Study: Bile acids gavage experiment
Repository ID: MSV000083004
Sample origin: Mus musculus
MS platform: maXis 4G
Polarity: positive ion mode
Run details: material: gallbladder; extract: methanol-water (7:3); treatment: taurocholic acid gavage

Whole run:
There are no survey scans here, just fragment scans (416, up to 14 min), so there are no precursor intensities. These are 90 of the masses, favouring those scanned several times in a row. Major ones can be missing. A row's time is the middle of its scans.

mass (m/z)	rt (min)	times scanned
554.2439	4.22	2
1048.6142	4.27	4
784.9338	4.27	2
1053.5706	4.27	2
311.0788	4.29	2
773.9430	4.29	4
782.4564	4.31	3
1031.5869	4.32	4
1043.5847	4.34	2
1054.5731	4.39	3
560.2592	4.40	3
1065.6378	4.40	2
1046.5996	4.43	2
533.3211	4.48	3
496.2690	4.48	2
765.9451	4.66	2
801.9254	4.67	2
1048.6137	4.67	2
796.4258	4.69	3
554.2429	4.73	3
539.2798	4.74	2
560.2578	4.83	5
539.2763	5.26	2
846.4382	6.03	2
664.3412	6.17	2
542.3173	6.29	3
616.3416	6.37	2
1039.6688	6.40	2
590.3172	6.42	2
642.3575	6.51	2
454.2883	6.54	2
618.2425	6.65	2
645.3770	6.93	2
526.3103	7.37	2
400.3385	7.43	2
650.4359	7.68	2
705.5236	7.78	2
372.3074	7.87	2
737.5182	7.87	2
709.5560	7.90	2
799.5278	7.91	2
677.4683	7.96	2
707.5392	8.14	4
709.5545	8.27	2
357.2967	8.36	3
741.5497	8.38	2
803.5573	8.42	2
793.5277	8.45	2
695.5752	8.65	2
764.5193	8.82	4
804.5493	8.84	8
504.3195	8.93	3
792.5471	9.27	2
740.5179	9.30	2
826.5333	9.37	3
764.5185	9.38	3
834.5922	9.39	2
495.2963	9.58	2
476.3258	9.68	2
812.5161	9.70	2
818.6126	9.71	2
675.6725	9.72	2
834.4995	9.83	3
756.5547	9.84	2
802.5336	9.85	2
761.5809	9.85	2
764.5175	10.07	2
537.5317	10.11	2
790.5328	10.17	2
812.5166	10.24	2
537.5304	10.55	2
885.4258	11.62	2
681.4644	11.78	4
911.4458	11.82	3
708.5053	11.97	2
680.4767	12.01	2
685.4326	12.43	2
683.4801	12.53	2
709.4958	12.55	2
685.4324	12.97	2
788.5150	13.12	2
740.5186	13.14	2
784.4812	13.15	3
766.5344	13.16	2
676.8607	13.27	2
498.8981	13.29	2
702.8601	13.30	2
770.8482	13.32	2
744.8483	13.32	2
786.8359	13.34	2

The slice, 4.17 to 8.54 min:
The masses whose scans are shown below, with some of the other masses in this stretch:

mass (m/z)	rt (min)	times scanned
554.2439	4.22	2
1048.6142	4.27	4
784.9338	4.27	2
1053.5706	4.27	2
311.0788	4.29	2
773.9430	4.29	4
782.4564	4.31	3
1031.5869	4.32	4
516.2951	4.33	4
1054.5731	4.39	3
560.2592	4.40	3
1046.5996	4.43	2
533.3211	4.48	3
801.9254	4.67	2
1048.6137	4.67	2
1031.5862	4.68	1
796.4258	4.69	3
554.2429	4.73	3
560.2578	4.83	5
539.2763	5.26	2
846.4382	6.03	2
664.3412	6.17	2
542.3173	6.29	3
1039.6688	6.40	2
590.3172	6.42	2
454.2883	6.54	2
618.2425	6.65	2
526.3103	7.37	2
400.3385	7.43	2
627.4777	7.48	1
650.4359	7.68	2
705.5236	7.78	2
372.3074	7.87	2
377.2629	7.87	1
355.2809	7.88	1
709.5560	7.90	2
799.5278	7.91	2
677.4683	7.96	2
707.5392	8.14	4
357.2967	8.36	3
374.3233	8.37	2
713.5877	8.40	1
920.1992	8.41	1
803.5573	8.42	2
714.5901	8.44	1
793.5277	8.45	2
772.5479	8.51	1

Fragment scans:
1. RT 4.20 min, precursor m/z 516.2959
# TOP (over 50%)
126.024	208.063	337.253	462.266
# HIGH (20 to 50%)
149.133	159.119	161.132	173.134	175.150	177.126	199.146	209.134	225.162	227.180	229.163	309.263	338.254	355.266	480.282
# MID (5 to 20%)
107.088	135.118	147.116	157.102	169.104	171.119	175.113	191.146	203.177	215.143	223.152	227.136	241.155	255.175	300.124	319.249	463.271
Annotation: Tentatively taurohyocholic acid, CC(CCC(=O)NCCS(=O)(=O)O)C1CCC2C3C(O)C(O)C4CC(O)CCC4(C)C3CCC12C (C26H45NO7S, [M+H]+). Estimated probability 0.70. Likely class: Steroids and steroid derivatives.
Peak formulas, by exact mass:
m/z 480.282 C26H42NO5S+ (loss of 2 H2O)
m/z 462.266 C26H40NO4S+ (loss of 3 H2O)
m/z 337.253 C24H33O+
m/z 309.263 C20H37S+
m/z 255.175 C18H23O+
m/z 229.163 C13H25OS+
m/z 227.180 C17H23+
m/z 223.152 C14H23S+
m/z 215.143 C15H19O+
m/z 209.134 C16H17+
m/z 191.146 C10H23OS+
m/z 177.126 C12H17O+
m/z 175.150 C13H19+
m/z 175.113 C12H15O+
m/z 173.134 C13H17+
m/z 169.104 C10H17S+
m/z 161.132 C12H17+
m/z 159.119 C12H15+
m/z 157.102 C12H13+
m/z 149.133 C11H17+
m/z 147.116 C11H15+
m/z 135.118 C10H15+
Ranked candidates for C26H45NO7S [M+H]+:
taurohyocholic acid, CC(CCC(=O)NCCS(=O)(=O)O)C1CCC2C3C(O)C(O)C4CC(O)CCC4(C)C3CCC12C 0.70
other 0.30

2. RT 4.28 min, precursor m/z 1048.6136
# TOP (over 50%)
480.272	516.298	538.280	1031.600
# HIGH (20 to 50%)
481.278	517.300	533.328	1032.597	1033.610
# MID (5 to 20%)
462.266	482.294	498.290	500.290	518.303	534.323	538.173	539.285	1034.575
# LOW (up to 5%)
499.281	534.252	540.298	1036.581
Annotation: Comes out with scan 1, and the two masses fit one molecule, C26H45NO7S, as [M+H]+ there and [2M+NH4]+ here. The ion is then C52H94N3O14S2+.
Peak formulas, by exact mass:
m/z 1031.600 C52H91N2O14S2+ (loss of NH3)

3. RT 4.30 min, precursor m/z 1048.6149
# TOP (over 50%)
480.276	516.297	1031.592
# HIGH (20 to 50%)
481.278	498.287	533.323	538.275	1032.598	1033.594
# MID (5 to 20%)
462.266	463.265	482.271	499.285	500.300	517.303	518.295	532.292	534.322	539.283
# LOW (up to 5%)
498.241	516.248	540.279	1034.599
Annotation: Elutes with scan 1, and the two masses fit one molecule, C26H45NO7S, as [M+H]+ there and [2M+NH4]+ here. The ion is then C52H94N3O14S2+.
Peak formulas, by exact mass:
m/z 1031.592 C52H91N2O14S2+ (loss of NH3)

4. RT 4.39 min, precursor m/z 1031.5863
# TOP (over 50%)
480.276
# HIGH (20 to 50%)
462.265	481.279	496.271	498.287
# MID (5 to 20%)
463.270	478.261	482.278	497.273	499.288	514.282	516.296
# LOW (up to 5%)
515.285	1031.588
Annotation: Ion formula C52H91N2O14S2+; adduct and structure open. Estimated probability 1.00. Likely class: Steroids and steroid derivatives.

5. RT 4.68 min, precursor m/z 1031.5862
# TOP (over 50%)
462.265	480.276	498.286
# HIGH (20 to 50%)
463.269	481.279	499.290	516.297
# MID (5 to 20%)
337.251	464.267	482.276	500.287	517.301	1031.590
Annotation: Ion formula C52H91N2O14S2+; adduct and structure open. Estimated probability 1.00. Likely class: Steroids and steroid derivatives.

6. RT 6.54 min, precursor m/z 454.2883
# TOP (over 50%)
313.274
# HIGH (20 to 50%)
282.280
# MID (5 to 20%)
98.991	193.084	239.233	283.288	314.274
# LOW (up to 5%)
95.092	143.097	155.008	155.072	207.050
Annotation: Lipid: LPE 16:0 (C21H44NO7P, [M+H]+). The spectrum gives chain length, not branching or attachment site.
Peak formulas, by exact mass:
m/z 313.274 C19H37O3+ (loss of C2H8NO4P)
m/z 282.280 C18H36NO+ (loss of C3H9O6P)
m/z 155.072 C8H11O3+

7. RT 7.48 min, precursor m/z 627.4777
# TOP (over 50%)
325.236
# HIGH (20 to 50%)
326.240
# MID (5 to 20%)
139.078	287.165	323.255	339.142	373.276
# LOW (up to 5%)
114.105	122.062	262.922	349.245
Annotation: Tentative composition C34H68NaO8+. Estimated probability 0.76.
Peak formulas, by exact mass:
m/z 323.255 C18H36NaO3+

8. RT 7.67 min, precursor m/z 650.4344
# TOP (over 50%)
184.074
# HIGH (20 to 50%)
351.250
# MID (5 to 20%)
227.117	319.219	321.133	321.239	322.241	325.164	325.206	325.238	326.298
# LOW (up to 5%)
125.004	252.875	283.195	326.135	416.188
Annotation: Likely the lipid PC 25:1;O (C33H64NO9P, [M+H]+). Estimated probability 0.73.
Peak formulas, by exact mass:
m/z 351.250 C21H35O4+
m/z 326.135 C12H25NO7P+
m/z 325.238 C19H33O4+
m/z 325.164 C17H25O6+

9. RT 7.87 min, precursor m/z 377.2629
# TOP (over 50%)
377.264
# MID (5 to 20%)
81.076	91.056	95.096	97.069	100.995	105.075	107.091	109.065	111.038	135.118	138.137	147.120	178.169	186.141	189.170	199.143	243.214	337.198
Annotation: Ion formula C21H38NaO4+; adduct and structure open. Another ion of the same compound would help confirm this.

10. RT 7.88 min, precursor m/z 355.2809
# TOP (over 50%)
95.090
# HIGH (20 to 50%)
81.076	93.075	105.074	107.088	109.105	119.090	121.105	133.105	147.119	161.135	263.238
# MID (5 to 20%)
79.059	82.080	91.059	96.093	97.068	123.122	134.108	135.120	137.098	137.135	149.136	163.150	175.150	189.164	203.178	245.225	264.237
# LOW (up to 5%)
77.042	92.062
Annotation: Tentative composition C21H39O4+. Another ion of the same compound would help confirm this. Some main peaks are unassigned, so the spectrum may be mixed.

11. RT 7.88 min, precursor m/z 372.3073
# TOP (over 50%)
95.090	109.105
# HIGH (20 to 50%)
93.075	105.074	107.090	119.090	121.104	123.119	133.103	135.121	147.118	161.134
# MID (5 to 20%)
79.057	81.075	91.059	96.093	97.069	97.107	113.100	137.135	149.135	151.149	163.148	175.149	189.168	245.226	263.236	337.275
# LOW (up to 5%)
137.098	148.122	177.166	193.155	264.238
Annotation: Ion formula C21H42NO4+; adduct and structure open. Some main peaks are unassigned, so the spectrum may be mixed.

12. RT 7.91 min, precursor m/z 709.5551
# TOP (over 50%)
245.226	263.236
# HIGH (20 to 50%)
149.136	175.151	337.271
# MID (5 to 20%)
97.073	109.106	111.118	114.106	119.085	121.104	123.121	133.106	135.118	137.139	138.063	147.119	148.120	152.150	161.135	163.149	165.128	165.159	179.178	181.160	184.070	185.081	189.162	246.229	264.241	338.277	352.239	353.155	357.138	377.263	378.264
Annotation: Tentative composition C42H77O8+. This scan alone may not settle the call. Estimated probability 0.89.
Peak formulas, by exact mass:
m/z 337.271 C21H37O3+
m/z 263.236 C18H31O+
m/z 245.226 C18H29+
m/z 185.081 C9H13O4+
m/z 181.160 C12H21O+
m/z 165.128 C11H17O+
m/z 163.149 C12H19+
m/z 135.118 C10H15+
m/z 119.085 C9H11+
m/z 111.118 C8H15+

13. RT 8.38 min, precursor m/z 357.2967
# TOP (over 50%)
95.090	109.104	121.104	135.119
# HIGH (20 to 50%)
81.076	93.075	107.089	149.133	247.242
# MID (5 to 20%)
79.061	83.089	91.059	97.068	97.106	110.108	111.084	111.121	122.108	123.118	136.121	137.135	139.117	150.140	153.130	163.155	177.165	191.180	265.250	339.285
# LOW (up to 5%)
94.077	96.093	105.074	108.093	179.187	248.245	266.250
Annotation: Ion formula C21H41O4+; adduct and structure open. Some main peaks are unassigned, so the spectrum may be mixed.

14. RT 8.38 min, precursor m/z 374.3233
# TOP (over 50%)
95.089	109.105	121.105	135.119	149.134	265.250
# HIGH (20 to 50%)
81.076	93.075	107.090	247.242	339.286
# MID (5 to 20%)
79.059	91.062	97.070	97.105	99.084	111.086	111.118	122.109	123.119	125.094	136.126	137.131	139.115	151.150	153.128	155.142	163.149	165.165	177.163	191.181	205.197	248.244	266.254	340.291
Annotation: Ion formula C21H44NO4+; adduct and structure open. Some main peaks are unassigned, so the spectrum may be mixed.

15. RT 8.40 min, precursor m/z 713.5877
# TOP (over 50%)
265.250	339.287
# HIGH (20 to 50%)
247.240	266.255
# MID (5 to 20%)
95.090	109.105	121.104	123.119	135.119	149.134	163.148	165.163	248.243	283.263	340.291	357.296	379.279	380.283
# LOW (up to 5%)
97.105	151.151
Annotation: Ion formula C42H81O8+; adduct and structure open. This scan alone may not settle the call.

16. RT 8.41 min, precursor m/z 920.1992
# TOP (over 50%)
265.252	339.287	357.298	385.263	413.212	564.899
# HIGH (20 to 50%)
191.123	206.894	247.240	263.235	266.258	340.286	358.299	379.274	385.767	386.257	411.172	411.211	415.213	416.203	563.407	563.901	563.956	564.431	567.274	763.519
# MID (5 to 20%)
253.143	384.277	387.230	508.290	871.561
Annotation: Tentative composition C30H49N7O18P3S+. Estimated probability 0.61.
Peak formulas, by exact mass:
m/z 191.123 C8H19N2OS+
Ranked candidates for C30H48N7O18P3S [M+H]+:
7-Methyl-3-oxo-6-octenoyl-CoA, CC(C)=CCCC(=O)CC(=O)SCCNC(=O)CCNC(=O)C(O)C(C)(C)COP(=O)(O)OP(=O)(O)OCC1OC(n2cnc3c(N)ncnc32)C(O)C1OP(=O)(O)O 0.11
other 0.89

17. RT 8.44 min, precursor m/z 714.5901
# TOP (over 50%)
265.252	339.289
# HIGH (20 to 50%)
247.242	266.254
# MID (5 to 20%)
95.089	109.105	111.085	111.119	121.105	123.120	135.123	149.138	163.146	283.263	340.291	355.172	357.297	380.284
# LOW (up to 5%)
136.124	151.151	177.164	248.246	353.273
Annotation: Tentative composition C42H81O8+. The selected precursor is its M+1 isotope peak. Estimated probability 0.73.

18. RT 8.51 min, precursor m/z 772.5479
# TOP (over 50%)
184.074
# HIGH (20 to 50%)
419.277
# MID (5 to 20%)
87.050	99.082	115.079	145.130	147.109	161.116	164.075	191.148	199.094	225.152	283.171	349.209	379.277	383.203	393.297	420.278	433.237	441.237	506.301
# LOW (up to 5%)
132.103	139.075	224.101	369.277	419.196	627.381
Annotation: Tentatively the lipid PC 34:3;O (C42H78NO9P, [M+H]+). Estimated probability 0.60.
Peak formulas, by exact mass:
m/z 433.237 C21H38O7P+
m/z 383.203 C27H27O2+
m/z 283.171 C19H23O2+
m/z 184.074 C5H15NO4P+
m/z 139.075 C8H11O2+
m/z 132.103 C6H14NO2+
m/z 99.082 C6H11O+

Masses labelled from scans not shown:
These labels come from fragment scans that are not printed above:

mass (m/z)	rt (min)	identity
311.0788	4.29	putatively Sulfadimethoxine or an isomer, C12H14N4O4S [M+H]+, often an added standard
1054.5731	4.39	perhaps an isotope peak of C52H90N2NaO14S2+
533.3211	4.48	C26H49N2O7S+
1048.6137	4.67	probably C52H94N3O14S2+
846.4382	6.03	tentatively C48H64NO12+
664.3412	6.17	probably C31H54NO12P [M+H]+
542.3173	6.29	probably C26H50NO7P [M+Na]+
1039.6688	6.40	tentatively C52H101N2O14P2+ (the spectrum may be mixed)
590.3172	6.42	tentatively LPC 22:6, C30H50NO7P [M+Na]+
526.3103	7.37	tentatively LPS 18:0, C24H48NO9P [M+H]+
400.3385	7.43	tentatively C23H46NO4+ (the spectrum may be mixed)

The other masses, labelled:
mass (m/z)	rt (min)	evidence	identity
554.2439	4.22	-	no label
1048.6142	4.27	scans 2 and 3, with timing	probably [2M+NH4]+ of the molecule that gives 516.2951 (tentatively taurohyocholic acid)
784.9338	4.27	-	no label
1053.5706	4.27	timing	probably [2M+Na]+ of the molecule that gives 516.2951 (tentatively taurohyocholic acid)
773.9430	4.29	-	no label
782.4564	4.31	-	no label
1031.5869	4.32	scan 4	C52H91N2O14S2+
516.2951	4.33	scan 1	tentatively taurohyocholic acid, C26H45NO7S [M+H]+
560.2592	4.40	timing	probably [M+2Na-H]+ of the molecule that gives 516.2951 (tentatively taurohyocholic acid)
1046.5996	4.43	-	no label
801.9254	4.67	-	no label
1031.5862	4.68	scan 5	C52H91N2O14S2+
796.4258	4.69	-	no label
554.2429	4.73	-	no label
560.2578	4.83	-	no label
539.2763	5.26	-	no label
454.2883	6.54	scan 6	LPE 16:0, C21H44NO7P [M+H]+
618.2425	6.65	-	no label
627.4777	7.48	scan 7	tentatively C34H68NaO8+
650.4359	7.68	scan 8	likely PC 25:1;O, C33H64NO9P [M+H]+
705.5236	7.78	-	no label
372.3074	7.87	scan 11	probably C21H42NO4+ (the spectrum may be mixed)
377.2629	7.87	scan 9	probably C21H38NaO4+
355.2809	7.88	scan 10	tentatively C21H39O4+ (the spectrum may be mixed)
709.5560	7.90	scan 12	tentatively C42H77O8+
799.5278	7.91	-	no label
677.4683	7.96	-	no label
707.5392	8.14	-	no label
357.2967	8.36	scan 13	probably C21H41O4+ (the spectrum may be mixed)
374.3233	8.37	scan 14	probably C21H44NO4+ (the spectrum may be mixed)
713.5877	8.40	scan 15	probably C42H81O8+
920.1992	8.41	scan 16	tentatively C30H49N7O18P3S+
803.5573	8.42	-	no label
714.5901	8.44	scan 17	perhaps an isotope peak of C42H81O8+
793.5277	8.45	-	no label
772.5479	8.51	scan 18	tentatively PC 34:3;O, C42H78NO9P [M+H]+

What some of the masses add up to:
- At 4.33 min, 4 masses probably come from one molecule, tentatively taurohyocholic acid (C26H45NO7S): 516.2951 [M+H]+, 560.2592 [M+2Na-H]+, 1053.5706 [2M+Na]+ and 1048.6142 [2M+NH4]+.